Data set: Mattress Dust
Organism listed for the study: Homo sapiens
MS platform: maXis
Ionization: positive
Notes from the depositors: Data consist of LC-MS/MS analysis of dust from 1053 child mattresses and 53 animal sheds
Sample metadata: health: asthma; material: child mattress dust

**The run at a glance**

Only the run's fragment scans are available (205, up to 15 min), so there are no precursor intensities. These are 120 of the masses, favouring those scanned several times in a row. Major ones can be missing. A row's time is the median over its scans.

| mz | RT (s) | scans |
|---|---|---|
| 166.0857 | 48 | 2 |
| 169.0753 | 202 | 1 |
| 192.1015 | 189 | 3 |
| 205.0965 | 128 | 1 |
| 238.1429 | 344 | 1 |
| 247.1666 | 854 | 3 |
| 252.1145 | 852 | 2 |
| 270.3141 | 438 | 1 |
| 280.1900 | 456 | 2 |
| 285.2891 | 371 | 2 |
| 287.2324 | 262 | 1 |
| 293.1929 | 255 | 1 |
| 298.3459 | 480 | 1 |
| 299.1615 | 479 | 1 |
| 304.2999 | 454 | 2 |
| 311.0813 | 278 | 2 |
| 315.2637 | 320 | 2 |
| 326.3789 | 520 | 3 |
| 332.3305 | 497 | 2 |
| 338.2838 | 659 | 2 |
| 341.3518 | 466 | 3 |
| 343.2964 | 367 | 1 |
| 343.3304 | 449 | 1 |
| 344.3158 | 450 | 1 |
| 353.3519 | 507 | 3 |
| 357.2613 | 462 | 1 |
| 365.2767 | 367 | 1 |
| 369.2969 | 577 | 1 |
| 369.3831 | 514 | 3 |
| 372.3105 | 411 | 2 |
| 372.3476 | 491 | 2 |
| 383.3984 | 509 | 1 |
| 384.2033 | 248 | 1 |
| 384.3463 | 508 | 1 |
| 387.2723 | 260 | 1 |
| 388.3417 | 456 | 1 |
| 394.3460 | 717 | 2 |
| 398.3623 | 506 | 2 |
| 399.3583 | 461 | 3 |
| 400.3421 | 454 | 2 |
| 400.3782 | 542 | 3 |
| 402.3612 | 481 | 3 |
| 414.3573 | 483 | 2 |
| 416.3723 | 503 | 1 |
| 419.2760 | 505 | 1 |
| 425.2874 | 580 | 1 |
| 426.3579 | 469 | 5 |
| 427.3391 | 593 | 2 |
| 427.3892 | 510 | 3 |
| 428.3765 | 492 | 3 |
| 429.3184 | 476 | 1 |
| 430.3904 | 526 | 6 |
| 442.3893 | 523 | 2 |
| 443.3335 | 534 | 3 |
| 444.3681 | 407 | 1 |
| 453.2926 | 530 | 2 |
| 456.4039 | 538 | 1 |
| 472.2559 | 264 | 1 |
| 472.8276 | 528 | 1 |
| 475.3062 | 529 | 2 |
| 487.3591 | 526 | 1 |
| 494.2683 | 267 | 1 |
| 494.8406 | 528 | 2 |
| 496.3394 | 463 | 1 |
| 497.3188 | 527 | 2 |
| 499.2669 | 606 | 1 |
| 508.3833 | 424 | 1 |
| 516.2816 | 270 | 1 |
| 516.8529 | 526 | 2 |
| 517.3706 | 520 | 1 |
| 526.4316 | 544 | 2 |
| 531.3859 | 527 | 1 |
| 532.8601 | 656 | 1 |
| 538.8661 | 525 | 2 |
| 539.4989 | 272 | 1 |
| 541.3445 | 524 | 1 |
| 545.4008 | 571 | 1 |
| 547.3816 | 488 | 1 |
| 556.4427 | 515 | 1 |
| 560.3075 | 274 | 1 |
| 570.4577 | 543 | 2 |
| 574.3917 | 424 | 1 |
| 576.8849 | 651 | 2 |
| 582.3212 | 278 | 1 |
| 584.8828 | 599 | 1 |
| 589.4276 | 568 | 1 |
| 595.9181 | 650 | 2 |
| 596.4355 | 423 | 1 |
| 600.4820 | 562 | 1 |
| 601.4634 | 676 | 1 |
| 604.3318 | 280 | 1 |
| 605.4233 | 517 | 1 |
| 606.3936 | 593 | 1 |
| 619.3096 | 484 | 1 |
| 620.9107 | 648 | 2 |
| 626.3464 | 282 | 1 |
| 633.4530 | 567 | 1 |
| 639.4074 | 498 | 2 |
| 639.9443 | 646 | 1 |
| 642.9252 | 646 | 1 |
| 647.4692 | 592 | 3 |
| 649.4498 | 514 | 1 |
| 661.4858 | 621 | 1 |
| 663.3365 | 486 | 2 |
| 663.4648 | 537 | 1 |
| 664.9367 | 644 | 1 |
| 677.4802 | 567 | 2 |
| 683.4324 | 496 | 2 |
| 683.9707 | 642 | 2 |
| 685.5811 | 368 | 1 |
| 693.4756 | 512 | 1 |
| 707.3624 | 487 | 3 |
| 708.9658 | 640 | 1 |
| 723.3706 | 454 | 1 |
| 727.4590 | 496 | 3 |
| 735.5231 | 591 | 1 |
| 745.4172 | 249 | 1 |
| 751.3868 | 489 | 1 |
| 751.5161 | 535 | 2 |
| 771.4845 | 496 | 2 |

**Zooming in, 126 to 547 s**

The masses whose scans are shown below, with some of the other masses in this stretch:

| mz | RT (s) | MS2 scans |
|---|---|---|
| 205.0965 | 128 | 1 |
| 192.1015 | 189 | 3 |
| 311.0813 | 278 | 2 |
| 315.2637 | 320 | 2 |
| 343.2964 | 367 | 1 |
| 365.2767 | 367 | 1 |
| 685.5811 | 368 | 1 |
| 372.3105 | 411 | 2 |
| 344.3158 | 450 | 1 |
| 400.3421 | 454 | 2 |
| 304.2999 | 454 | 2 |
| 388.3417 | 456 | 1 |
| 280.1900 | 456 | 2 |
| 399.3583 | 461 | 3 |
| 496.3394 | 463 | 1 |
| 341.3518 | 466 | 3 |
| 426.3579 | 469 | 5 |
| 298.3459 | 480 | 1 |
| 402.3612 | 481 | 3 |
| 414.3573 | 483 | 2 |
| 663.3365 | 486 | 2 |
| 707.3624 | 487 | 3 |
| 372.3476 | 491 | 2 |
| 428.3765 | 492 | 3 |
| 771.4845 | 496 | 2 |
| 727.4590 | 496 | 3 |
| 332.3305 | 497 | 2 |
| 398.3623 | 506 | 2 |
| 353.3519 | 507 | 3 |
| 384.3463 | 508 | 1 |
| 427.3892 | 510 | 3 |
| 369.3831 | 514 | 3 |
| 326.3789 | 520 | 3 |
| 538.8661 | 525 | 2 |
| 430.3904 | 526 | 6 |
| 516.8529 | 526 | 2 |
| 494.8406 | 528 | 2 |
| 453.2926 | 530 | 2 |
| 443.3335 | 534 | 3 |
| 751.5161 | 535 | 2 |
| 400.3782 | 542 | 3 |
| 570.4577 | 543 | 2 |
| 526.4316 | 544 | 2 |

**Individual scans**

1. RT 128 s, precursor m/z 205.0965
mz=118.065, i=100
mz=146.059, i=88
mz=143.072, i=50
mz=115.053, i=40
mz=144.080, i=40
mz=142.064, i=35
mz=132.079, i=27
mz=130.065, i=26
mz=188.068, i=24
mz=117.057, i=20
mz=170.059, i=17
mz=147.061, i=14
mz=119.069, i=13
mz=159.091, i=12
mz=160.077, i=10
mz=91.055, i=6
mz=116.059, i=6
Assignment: Fragments: 146.059 C9H8NO+, 144.080 C10H10N+, 118.065 C8H8N+, 115.053 C9H7+. Putatively Tryptophan (C11H12N2O2, [M+H]+): NC(Cc1c[nH]c2ccccc12)C(=O)O. Compound class: Organoheterocyclic compounds > Indoles and derivatives.

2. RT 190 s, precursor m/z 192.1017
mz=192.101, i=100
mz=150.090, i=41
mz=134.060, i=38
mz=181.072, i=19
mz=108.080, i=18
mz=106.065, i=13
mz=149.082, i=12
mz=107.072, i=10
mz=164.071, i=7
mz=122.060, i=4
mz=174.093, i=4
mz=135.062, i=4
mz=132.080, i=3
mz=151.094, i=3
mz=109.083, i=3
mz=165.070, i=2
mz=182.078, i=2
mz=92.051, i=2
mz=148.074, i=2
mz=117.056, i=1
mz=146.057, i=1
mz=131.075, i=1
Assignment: Fragment formulas: 150.090 C9H12NO+, 134.060 C8H8NO+. Composition C11H14NO2+; not identified further. Likely class: Pyridines and derivatives.

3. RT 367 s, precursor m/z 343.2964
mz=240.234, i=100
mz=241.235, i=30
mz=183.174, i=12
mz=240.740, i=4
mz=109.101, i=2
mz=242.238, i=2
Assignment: Assigned product ions: 240.234 C15H30NO+, 183.174 C12H23O+. Composition C19H39N2O3+; not identified further. Likely class: Carboxylic acids and derivatives.

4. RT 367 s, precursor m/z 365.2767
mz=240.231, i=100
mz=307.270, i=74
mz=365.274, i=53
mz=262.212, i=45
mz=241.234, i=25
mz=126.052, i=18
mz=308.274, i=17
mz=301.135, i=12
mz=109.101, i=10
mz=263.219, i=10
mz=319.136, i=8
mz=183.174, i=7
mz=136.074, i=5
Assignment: [M+Na]+ of C19H38N2O3: Lauramidopropyl betaine, CCCCCCCCCCCC(=O)NCCC[N+](C)(C)CC(=O)[O-], or an isomer much like it. Likely class: Carboxylic acids and derivatives.

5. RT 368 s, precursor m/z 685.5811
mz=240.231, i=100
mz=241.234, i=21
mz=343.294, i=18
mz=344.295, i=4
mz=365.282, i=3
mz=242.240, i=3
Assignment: Comes out with scan 4, and the two masses fit one molecule, C19H38N2O3, as [M+Na]+ there and [2M+H]+ here. The ion is then C38H77N4O6+.

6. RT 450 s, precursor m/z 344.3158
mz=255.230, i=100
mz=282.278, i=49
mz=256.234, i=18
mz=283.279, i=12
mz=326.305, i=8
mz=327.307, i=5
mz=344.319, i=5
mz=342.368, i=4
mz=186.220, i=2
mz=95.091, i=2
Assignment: Assigned product ions: 326.305 C20H40NO2+, 282.278 C18H36NO+, 255.230 C16H31O2+. Tentative composition C20H42NO3+.

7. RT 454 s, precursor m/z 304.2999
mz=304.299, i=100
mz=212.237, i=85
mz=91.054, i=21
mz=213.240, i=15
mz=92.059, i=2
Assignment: Assigned ions: 212.237 C14H30N+, 91.054 C7H7+. [M]+ of C21H38N: Benzododecinium, CCCCCCCCCCCC[N+](C)(C)Cc1ccccc1, or an isomer much like it. Likely class: Benzene and substituted derivatives.

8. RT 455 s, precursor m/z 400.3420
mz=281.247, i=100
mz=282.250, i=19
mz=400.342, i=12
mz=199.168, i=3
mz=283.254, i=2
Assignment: Ion C23H46NO4+, likely [M]+ of C23H46NO4; structure open.
Ranked candidates for C23H46NO4 [M]+:
- 0.25 CCCCCCC=CCCCCCCCC(=O)OCC[N+](C)(CCO)CCO
- 0.09 2-[(3S)-3-acetyloxyhexadecanoyl]oxyethyl-trimethylazanium, CCCCCCCCCCCCCC(CC(=O)OCC[N+](C)(C)C)OC(C)=O
- 0.66 none of these

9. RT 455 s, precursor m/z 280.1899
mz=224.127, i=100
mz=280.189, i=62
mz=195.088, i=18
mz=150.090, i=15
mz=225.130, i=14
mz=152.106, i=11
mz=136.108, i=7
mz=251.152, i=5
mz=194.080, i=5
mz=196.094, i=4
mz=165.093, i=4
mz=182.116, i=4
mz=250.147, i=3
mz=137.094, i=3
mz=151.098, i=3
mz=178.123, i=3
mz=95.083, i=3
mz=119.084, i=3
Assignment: Ion C16H26NO3+, likely [M+H]+ of C16H25NO3; structure open.

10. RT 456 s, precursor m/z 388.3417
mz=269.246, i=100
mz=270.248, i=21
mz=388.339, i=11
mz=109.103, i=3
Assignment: Composition C22H46NO4+; not identified further.

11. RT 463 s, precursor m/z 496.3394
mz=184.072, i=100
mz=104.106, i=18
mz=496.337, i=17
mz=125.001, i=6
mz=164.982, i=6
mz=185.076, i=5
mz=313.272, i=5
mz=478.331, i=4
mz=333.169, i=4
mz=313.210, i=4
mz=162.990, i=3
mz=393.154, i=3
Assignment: Peaks explained: 313.272 C19H37O3+, 184.072 C5H15NO4P+, 125.001 C2H6O4P+, 104.106 C5H14NO+. Level 3: LPC 16:0 | C24H50NO7P | [M+H]+.

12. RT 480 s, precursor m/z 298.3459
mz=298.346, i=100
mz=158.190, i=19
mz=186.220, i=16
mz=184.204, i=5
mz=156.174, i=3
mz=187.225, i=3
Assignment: Composition C20H44N+; not identified further. Likely class: Organonitrogen compounds.

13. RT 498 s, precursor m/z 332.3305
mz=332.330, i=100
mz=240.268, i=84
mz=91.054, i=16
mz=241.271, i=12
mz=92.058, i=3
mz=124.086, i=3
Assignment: Assigned ions: 240.268 C16H34N+, 91.054 C7H7+. [M]+ of C23H42N: Benzyl-dimethyl-tetradecylammonium, CCCCCCCCCCCCCC[N+](C)(C)Cc1ccccc1, or an isomer much like it. Likely class: Benzene and substituted derivatives.

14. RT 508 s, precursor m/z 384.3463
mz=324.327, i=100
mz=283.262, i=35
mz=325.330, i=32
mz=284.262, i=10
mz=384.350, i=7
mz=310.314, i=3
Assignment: Fragments: 324.327 C21H42NO+, 283.262 C18H35O2+. Composition C23H46NO3+; not identified further.

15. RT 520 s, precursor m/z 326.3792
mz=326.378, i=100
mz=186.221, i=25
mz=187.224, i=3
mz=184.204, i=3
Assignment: Peaks explained: 186.221 C12H28N+, 184.204 C12H26N+. [M]+ of C22H48N: Didecyl-dimethylammonium, CCCCCCCCCC[N+](C)(C)CCCCCCCCCC, or an isomer much like it. Likely class: Organonitrogen compounds.

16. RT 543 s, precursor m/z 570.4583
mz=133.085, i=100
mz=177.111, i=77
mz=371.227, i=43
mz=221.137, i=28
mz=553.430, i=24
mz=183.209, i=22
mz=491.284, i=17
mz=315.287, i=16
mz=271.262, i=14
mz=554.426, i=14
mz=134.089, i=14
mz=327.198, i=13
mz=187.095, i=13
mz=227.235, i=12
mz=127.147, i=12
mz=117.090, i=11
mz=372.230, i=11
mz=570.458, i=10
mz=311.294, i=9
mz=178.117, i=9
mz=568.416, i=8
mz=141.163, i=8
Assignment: Fragments: 177.111 C8H17O4+, 133.085 C6H13O3+. Ion C29H64NO9+, likely [M+NH4]+ of C29H60O9; structure open. Likely class: Organooxygen compounds.
Ranked candidates for C29H60O9 [M+NH4]+:
- 0.28 CCCCCCCCCCCCCOCCOCCOCCOCCOCCOCCOCCOCCO
- 0.10 CC(C)CCCCCCCCCCOCCOCCOCCOCCOCCOCCOCCOCCO
- 0.62 none of these

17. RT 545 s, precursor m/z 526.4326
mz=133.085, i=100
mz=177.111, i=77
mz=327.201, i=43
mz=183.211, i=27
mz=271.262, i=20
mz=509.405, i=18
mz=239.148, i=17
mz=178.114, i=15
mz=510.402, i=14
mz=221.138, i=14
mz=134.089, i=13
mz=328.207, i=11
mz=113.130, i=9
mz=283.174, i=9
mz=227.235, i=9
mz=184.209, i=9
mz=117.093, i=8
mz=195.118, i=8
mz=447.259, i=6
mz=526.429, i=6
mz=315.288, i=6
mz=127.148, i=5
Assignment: Assigned ions: 510.402 C26H56NO8+, 509.405 C27H57O8+, 327.201 C14H31O8+, 271.262 C17H35O2+, 239.148 C10H23O6+, 183.211 C13H27+. Ion C27H60NO8+, likely [M+NH4]+ of C27H56O8; structure open. Likely class: Organooxygen compounds.
Ranked candidates for C27H56O8 [M+NH4]+:
- 0.23 CCCCCCCCCCCCCOCCOCCOCCOCCOCCOCCOCCO
- 0.15 CC(C)CCCCCCCCCCOCCOCCOCCOCCOCCOCCOCCO
- 0.62 none of these

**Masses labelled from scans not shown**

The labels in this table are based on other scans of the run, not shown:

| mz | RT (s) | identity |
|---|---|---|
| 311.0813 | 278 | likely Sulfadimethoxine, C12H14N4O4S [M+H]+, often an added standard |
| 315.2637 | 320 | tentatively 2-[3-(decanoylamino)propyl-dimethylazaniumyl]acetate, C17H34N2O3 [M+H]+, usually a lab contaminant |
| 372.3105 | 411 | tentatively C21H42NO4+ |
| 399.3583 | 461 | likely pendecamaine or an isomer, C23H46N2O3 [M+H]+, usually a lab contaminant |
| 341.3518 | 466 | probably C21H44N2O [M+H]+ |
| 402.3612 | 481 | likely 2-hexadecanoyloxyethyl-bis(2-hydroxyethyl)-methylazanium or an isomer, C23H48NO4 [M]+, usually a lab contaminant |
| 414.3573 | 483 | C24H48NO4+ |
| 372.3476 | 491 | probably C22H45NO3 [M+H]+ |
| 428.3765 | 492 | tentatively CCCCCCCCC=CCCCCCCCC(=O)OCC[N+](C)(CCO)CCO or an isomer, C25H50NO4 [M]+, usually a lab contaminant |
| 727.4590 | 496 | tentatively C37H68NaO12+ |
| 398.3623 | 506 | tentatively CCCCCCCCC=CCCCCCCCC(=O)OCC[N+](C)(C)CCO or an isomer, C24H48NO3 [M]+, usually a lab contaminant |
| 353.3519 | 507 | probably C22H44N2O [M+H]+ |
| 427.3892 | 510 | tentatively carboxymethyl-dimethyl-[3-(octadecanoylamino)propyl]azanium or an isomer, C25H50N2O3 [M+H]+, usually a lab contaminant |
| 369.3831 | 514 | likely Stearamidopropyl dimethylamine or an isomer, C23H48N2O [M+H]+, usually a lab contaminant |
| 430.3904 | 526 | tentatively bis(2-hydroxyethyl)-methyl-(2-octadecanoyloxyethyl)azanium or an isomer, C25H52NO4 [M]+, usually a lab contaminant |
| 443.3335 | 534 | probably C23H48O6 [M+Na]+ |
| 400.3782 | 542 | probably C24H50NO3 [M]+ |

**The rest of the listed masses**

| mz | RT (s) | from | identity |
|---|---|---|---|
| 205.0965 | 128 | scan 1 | putatively Tryptophan, C11H12N2O2 [M+H]+ |
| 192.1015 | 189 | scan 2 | C11H14NO2+ |
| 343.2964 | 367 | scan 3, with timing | probably [M+H]+ of the molecule that gives 365.2767 (Lauramidopropyl betaine or an isomer), usually a lab contaminant |
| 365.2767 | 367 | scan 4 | Lauramidopropyl betaine or an isomer, C19H38N2O3 [M+Na]+, usually a lab contaminant |
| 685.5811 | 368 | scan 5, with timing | probably [2M+H]+ of the molecule that gives 365.2767 (Lauramidopropyl betaine or an isomer), usually a lab contaminant |
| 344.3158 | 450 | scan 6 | tentatively C20H42NO3+ |
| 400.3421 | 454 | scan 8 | probably C23H46NO4 [M]+ |
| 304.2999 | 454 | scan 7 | Benzododecinium or an isomer, C21H38N [M]+, usually a lab contaminant |
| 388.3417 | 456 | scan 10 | C22H46NO4+ |
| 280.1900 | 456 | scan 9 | probably C16H25NO3 [M+H]+ |
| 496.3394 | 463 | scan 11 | LPC 16:0, C24H50NO7P [M+H]+ |
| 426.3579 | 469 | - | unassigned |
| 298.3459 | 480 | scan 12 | C20H44N+ |
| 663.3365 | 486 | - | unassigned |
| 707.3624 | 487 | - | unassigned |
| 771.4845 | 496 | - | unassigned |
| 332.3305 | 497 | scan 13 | Benzyl-dimethyl-tetradecylammonium or an isomer, C23H42N [M]+, usually a lab contaminant |
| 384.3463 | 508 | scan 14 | C23H46NO3+ |
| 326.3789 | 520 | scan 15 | Didecyl-dimethylammonium or an isomer, C22H48N [M]+, usually a lab contaminant |
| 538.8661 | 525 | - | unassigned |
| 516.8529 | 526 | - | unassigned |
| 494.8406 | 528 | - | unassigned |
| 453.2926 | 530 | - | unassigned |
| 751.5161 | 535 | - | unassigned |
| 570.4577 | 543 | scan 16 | probably C29H60O9 [M+NH4]+ |
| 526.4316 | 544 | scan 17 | probably C27H56O8 [M+NH4]+ |

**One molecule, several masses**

- At 367 s, 3 masses probably come from one molecule, Lauramidopropyl betaine or an isomer (C19H38N2O3), usually a lab contaminant: 365.2767 [M+Na]+, 343.2964 [M+H]+ and 685.5811 [2M+H]+.